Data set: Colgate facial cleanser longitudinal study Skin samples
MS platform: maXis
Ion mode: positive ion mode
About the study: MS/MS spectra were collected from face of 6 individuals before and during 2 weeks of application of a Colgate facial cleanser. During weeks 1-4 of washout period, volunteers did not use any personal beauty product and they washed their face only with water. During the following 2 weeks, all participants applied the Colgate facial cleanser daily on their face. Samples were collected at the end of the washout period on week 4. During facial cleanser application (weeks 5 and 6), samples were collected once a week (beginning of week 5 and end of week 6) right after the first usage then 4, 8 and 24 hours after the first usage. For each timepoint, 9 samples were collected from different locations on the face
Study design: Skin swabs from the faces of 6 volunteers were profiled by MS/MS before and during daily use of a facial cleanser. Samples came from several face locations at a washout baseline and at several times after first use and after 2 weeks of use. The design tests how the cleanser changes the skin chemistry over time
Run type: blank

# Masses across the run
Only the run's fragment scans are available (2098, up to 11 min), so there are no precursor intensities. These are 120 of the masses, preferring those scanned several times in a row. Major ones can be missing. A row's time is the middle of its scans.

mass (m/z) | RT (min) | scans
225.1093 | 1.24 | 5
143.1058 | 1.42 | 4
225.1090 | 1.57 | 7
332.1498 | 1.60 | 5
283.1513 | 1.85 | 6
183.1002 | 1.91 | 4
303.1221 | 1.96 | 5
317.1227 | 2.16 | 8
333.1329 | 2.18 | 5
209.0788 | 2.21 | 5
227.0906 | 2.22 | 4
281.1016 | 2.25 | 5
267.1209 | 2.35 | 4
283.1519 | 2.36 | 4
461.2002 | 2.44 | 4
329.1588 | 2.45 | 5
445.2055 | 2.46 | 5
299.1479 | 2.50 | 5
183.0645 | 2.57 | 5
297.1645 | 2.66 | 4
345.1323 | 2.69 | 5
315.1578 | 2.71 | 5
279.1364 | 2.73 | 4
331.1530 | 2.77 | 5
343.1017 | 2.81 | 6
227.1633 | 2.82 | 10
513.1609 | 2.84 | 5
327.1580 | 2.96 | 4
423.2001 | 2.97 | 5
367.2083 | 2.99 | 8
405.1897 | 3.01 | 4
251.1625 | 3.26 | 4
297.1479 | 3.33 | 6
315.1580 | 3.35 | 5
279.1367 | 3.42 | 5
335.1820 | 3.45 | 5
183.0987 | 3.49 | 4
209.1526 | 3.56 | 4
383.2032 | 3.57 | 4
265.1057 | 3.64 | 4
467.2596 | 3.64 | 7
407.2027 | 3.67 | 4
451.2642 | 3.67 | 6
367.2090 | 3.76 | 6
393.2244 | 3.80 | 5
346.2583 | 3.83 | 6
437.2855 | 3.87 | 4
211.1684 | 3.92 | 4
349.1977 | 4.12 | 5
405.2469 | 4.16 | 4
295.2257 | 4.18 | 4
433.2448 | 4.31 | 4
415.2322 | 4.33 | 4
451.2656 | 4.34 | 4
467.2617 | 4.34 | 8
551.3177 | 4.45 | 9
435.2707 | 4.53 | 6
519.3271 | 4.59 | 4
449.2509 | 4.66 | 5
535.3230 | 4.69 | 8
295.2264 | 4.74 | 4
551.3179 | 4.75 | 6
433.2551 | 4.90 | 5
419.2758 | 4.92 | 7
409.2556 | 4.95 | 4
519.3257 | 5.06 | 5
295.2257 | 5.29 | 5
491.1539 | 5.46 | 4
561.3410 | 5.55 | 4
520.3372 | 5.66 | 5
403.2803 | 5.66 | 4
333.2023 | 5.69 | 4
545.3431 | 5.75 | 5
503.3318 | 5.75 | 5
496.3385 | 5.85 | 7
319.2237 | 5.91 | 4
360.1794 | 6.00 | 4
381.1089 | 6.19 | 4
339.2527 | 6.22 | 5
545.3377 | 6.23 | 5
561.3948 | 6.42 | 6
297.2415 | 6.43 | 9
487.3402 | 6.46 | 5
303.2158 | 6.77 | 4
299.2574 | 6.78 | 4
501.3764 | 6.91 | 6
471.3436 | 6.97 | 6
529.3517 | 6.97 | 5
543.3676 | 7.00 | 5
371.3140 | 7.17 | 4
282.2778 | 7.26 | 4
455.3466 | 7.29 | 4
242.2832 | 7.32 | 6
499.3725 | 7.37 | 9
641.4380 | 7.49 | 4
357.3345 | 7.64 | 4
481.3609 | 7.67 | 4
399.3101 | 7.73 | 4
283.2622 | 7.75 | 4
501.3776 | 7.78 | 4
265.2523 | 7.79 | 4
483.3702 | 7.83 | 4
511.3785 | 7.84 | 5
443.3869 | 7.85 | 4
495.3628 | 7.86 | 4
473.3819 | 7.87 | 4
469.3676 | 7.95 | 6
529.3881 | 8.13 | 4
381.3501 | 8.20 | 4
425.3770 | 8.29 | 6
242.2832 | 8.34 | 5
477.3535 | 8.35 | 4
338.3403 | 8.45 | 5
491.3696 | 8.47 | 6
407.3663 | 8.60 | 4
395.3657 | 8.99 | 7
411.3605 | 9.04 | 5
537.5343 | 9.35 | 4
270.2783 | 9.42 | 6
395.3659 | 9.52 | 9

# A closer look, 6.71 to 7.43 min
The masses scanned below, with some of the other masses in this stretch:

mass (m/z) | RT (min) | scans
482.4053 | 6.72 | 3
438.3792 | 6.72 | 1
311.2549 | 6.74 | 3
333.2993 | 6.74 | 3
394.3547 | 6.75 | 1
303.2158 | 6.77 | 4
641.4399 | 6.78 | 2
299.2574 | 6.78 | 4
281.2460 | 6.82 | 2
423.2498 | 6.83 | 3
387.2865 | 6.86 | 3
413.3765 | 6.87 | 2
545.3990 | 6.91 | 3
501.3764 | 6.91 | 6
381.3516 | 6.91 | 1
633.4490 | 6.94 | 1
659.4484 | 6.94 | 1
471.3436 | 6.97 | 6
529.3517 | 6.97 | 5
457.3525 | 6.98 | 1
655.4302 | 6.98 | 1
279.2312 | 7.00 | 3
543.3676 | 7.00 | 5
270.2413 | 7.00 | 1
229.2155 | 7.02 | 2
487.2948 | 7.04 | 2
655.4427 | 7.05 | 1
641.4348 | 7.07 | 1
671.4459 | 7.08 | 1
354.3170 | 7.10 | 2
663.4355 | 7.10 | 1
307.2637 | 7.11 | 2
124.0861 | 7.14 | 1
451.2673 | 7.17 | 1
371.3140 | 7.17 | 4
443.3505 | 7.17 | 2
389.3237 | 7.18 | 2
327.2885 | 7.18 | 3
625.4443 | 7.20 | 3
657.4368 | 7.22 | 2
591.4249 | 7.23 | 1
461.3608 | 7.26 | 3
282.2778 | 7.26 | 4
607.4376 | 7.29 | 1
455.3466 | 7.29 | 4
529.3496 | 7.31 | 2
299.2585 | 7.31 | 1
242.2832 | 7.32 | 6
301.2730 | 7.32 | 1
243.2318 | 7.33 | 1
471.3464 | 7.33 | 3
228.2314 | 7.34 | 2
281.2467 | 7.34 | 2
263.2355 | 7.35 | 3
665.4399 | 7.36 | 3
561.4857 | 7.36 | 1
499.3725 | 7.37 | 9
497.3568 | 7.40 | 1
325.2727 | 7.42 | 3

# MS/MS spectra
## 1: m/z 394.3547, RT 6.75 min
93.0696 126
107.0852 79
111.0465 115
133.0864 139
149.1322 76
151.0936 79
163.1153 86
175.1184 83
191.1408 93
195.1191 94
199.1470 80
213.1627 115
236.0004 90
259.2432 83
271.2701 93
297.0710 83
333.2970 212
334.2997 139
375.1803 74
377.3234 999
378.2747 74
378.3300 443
Small ions: 149.1322 C11H17+, 107.0852 C8H11+, 93.0696 C7H9+.

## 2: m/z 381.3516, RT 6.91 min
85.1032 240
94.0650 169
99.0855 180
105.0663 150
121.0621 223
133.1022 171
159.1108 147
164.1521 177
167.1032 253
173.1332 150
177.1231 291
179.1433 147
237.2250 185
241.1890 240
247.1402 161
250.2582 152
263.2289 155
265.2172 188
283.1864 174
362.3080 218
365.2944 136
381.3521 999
Small ions: 173.1332 C13H17+, 133.1022 C10H13+, 94.0650 C6H8N+.

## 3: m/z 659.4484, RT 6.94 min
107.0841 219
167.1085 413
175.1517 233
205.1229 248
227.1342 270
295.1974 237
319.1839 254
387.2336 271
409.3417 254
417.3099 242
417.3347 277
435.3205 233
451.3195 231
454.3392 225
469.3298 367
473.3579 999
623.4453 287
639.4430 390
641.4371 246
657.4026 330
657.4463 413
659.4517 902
Precursor loses H2O to 641.4371, HF to 639.4430.

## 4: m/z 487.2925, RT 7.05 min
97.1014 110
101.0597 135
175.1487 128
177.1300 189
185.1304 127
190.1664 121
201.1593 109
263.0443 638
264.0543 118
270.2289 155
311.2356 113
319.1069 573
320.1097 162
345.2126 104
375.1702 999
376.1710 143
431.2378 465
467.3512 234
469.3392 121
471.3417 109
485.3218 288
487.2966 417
Best ion formula, uncertain: C29H44O4P+. This scan alone may not settle the call.
Chance of each structure for C29H43O4P [M+H]+: 28% CC(C)(C)c1cc2c(c(C(C)(C)C)c1)OP(=O)(O)Oc1c(cc(C(C)(C)C)cc1C(C)(C)C)C2 | 3% C=CC(C)(C)c1ccc(OP(=O)(O)Oc2ccc(C(C)(C)C)cc2C(C)(C)C)c(C(C)(C)C)c1 | 69% other
Peaks: m/z 97.1014 C7H13+ | m/z 175.1487 C13H19+ | m/z 263.0443 C13H12O4P+ | m/z 319.1069 C17H20O4P+ (loss of C12H24) | m/z 375.1702 C21H28O4P+ (loss of C8H16) | m/z 487.2966 precursor

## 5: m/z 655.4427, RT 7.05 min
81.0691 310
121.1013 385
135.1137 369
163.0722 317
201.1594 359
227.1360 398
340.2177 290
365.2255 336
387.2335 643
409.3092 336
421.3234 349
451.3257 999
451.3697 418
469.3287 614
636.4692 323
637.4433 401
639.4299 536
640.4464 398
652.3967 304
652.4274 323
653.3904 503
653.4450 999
Small ions: 121.1013 C9H13+.

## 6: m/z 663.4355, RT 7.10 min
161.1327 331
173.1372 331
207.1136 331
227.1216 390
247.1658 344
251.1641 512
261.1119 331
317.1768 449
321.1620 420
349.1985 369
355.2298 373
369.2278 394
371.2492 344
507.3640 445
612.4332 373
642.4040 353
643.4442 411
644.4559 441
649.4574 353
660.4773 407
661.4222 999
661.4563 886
Small ions: 161.1327 C12H17+.

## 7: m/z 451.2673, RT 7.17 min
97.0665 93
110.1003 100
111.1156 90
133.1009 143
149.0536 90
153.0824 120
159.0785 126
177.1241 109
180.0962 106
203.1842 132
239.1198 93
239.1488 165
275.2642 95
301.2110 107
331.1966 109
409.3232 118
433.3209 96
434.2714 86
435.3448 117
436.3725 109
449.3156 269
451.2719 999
Small ions: 133.1009 C10H13+, 111.1156 C8H15+.

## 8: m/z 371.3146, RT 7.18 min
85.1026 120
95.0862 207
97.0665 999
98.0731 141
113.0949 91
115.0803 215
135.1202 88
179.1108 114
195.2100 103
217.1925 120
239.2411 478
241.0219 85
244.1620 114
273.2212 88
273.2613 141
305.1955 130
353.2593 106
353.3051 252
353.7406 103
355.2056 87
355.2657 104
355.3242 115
Best ion formula, uncertain: C22H43O4+. Much of the strong signal is not assigned to this ion.

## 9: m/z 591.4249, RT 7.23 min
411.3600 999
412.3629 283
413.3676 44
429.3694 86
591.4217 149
Ion C35H59O7+, likely [M+H]+ of C35H58O7; structure open.
Chance of each structure for C35H58O7 [M+H]+: 47% CCC(CCC(C)C1CCC2C3C(=O)C=C4CC(OC5OC(CO)C(O)C(O)C5O)CCC4(C)C3CCC12C)C(C)C | 53% other
Peaks: m/z 411.3600 C29H47O+ (loss of C6H12O6) | m/z 429.3694 C29H49O2+ (loss of C6H10O5) | m/z 591.4217 precursor

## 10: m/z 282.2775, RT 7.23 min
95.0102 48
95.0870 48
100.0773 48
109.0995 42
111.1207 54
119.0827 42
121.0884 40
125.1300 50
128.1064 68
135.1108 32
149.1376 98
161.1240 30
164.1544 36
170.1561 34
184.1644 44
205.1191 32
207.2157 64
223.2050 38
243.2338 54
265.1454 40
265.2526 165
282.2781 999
Ion C18H36NO+, likely [M+H]+ of C18H35NO; structure open.

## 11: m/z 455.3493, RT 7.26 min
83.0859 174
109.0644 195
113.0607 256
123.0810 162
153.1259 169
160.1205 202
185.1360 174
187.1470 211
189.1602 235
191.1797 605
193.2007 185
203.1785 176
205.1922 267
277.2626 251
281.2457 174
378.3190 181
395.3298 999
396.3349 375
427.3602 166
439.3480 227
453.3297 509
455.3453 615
Precursor loses C2H4O2 to 395.3298. Small ions: 123.0810 C8H11O+, 113.0607 C6H9O2+, 83.0859 C6H11+.

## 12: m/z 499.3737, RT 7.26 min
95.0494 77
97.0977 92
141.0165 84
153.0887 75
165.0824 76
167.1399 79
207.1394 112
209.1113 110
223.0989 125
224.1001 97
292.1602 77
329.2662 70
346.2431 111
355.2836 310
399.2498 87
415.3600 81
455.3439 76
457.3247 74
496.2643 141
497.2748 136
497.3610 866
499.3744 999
Tentative formulas, best first: C27H51N2O6+, score 0.14.

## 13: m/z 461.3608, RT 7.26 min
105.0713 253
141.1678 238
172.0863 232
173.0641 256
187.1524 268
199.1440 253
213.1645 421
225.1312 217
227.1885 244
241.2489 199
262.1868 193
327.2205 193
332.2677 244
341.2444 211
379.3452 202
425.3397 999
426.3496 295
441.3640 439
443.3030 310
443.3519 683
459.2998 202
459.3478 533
Ion formula C29H49O4+; adduct and structure open. Much of the strong signal is not assigned to this ion.

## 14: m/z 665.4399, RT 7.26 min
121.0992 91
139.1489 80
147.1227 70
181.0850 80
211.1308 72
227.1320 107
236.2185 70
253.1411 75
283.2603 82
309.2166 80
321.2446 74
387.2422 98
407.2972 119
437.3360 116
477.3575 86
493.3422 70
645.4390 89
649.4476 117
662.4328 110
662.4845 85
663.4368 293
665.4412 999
Small ions: 147.1227 C5H15N4O+, 139.1489 C10H19+.

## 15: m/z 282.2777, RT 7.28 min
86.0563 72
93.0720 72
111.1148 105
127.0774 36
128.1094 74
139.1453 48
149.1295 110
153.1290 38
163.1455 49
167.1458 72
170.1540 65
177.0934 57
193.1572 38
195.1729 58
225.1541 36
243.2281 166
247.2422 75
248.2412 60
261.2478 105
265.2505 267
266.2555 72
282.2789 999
Ion C18H36NO+, likely [M+H]+ of C18H35NO; structure open.

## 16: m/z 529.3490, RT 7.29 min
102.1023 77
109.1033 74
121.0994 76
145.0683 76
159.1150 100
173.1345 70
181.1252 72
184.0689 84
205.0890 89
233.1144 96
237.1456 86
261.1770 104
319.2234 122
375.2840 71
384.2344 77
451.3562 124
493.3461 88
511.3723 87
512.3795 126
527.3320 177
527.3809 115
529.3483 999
Best ion formula, uncertain: C30H50NaO6+. Another ion of the same compound would help confirm this.

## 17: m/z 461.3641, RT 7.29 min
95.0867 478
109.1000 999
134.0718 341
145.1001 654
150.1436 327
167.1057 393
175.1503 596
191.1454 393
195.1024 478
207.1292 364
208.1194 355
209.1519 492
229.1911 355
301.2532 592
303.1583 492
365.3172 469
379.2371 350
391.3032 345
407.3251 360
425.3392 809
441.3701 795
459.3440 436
Best ion formula, uncertain: C29H49O4+. Much of the strong signal is not assigned to this ion.

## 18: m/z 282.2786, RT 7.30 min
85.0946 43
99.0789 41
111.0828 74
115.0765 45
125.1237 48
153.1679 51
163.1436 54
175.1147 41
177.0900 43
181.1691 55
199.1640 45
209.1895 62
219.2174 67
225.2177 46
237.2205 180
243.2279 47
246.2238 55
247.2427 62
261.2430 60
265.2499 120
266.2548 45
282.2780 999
Ion formula C18H36NO+; adduct and structure open.

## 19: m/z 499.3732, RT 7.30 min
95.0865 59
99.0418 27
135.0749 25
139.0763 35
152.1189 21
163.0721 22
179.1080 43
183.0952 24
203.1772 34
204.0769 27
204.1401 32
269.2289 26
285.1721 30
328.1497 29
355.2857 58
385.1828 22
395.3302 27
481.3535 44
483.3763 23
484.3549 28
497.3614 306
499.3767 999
Small ions: 139.0763 C8H11O2+, 95.0865 C7H11+.

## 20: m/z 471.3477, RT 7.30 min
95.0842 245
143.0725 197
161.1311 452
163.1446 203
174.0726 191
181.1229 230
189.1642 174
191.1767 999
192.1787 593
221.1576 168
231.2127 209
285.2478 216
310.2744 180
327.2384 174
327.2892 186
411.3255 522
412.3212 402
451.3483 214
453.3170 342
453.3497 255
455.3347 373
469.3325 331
Best ion formula, uncertain: C30H47O4+. Much of the strong signal is not assigned to this ion.

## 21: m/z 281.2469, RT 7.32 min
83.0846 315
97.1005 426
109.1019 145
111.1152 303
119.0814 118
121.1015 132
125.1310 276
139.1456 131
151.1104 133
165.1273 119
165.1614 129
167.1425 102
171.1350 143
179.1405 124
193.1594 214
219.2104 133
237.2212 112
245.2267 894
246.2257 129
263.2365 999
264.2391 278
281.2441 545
Precursor loses H2O to 263.2365, 2 H2O to 245.2267. Tentative formulas, best first: C18H33O2+, score 0.93. Under C18H33O2+: peaks explained: 263.2365 C18H31O+, 245.2267 C18H29+, 237.2212 C16H29O+, 219.2104 C16H27+, 193.1594 C13H21O+, 167.1425 C11H19O+, 165.1273 C11H17O+, 151.1104 C10H15O+, 125.1310 C9H17+, 121.1015 C9H13+, 109.1019 C8H13+, 97.1005 C7H13+, 83.0846 C6H11+.

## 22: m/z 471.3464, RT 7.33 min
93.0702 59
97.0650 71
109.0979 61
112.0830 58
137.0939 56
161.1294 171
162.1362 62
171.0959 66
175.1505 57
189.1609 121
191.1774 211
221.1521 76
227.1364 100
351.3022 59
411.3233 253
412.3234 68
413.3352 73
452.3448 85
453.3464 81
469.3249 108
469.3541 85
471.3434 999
Ion formula C30H47O4+; adduct and structure open.

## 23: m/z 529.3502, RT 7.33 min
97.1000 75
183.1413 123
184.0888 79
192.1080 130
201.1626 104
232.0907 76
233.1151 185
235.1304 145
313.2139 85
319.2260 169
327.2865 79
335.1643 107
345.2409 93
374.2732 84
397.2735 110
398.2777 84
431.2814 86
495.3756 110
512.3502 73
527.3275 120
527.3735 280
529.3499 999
Best ion formula, uncertain: C30H50NaO6+. Another ion of the same compound would help confirm this.
Peaks: m/z 97.1000 C7H13+ | m/z 235.1304 C12H20NaO3+ | m/z 327.2865 C20H39O3+ | m/z 397.2735 C24H38NaO3+ (loss of C6H12O3) | m/z 431.2814 C26H39O5+ | m/z 529.3499 precursor

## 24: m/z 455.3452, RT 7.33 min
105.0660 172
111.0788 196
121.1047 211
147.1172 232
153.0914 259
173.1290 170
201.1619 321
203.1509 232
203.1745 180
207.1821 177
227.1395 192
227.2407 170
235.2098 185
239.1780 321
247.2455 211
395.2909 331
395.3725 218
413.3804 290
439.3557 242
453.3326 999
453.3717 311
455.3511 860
Small ions: 147.1172 C11H15+. Tentative formulas, best first: C25H47N2O5+, score 0.09.

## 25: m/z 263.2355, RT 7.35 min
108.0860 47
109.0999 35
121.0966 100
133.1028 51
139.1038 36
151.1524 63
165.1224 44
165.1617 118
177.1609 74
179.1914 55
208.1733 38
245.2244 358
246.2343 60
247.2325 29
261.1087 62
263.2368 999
Best ion formula, uncertain: C18H31O+. May be an in-source fragment.

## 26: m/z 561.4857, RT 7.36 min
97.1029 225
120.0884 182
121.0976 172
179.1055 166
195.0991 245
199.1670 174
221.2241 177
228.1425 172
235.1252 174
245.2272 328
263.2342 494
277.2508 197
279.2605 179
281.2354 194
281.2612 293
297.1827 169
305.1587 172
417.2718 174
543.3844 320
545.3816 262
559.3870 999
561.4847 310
Best ion formula, uncertain: C36H65O4+. Much of the strong signal is not assigned to this ion.

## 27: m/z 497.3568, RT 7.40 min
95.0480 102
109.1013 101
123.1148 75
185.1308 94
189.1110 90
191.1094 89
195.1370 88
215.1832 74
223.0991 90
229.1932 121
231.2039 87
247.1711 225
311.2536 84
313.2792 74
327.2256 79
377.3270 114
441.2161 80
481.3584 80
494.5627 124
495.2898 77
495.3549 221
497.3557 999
Small ions: 109.1013 C8H13+.

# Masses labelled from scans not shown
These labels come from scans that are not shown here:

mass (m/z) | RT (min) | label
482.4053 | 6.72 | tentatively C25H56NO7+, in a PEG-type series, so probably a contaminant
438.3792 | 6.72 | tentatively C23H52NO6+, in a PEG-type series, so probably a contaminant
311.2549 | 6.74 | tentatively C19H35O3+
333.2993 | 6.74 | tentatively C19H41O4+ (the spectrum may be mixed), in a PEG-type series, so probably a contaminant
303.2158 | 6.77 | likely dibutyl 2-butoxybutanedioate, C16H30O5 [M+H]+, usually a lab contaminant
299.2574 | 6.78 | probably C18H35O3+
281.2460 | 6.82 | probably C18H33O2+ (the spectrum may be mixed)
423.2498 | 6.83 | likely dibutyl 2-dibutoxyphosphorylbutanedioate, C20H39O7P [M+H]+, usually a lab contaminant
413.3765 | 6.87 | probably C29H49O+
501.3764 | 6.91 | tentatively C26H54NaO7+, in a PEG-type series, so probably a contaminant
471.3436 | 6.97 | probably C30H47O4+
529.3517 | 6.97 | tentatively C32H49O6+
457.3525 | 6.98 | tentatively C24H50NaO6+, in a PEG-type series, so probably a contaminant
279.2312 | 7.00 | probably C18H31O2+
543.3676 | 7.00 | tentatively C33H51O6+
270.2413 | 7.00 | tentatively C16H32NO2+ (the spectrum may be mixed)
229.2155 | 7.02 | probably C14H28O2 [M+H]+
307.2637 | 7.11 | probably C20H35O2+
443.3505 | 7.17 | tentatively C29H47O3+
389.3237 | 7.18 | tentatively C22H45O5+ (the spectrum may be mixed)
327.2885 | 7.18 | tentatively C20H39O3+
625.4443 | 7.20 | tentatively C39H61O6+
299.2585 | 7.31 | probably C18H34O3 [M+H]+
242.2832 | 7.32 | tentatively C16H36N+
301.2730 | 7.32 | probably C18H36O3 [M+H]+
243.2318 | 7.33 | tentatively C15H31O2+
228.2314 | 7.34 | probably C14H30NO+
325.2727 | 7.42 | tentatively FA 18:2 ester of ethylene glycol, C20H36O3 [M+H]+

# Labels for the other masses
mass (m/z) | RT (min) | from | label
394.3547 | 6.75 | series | likely a PEG-type polymer or detergent, in a series 44.026 Da apart in neutral mass
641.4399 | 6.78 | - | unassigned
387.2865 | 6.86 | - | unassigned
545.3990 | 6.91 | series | likely a PEG-type polymer or detergent, in a series 44.026 Da apart in neutral mass
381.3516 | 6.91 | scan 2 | unassigned
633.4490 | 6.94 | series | likely a PEG-type polymer or detergent, in a series 44.026 Da apart in neutral mass
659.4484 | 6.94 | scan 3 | unassigned
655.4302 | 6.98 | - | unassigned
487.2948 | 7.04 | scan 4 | tentatively C29H44O4P+
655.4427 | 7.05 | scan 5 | unassigned
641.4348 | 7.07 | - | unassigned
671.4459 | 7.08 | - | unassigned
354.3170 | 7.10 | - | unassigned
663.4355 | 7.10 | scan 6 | unassigned
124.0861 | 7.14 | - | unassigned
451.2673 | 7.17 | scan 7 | unassigned
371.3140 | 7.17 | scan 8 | tentatively C22H43O4+ (the spectrum may be mixed)
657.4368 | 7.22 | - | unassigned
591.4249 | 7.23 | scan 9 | probably C35H58O7 [M+H]+
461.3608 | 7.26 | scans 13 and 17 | probably C29H49O4+ (the spectrum may be mixed)
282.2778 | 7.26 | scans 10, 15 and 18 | probably C18H35NO [M+H]+
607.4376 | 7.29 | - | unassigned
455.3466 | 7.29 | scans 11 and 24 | unassigned
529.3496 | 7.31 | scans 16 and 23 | tentatively C30H50NaO6+
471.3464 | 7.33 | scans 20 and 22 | tentatively C30H47O4+ (the spectrum may be mixed)
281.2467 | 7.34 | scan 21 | unassigned
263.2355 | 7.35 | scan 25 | tentatively C18H31O+
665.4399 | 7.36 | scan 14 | unassigned
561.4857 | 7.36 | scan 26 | tentatively C36H65O4+ (the spectrum may be mixed)
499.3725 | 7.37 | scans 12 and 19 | unassigned
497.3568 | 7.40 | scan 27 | unassigned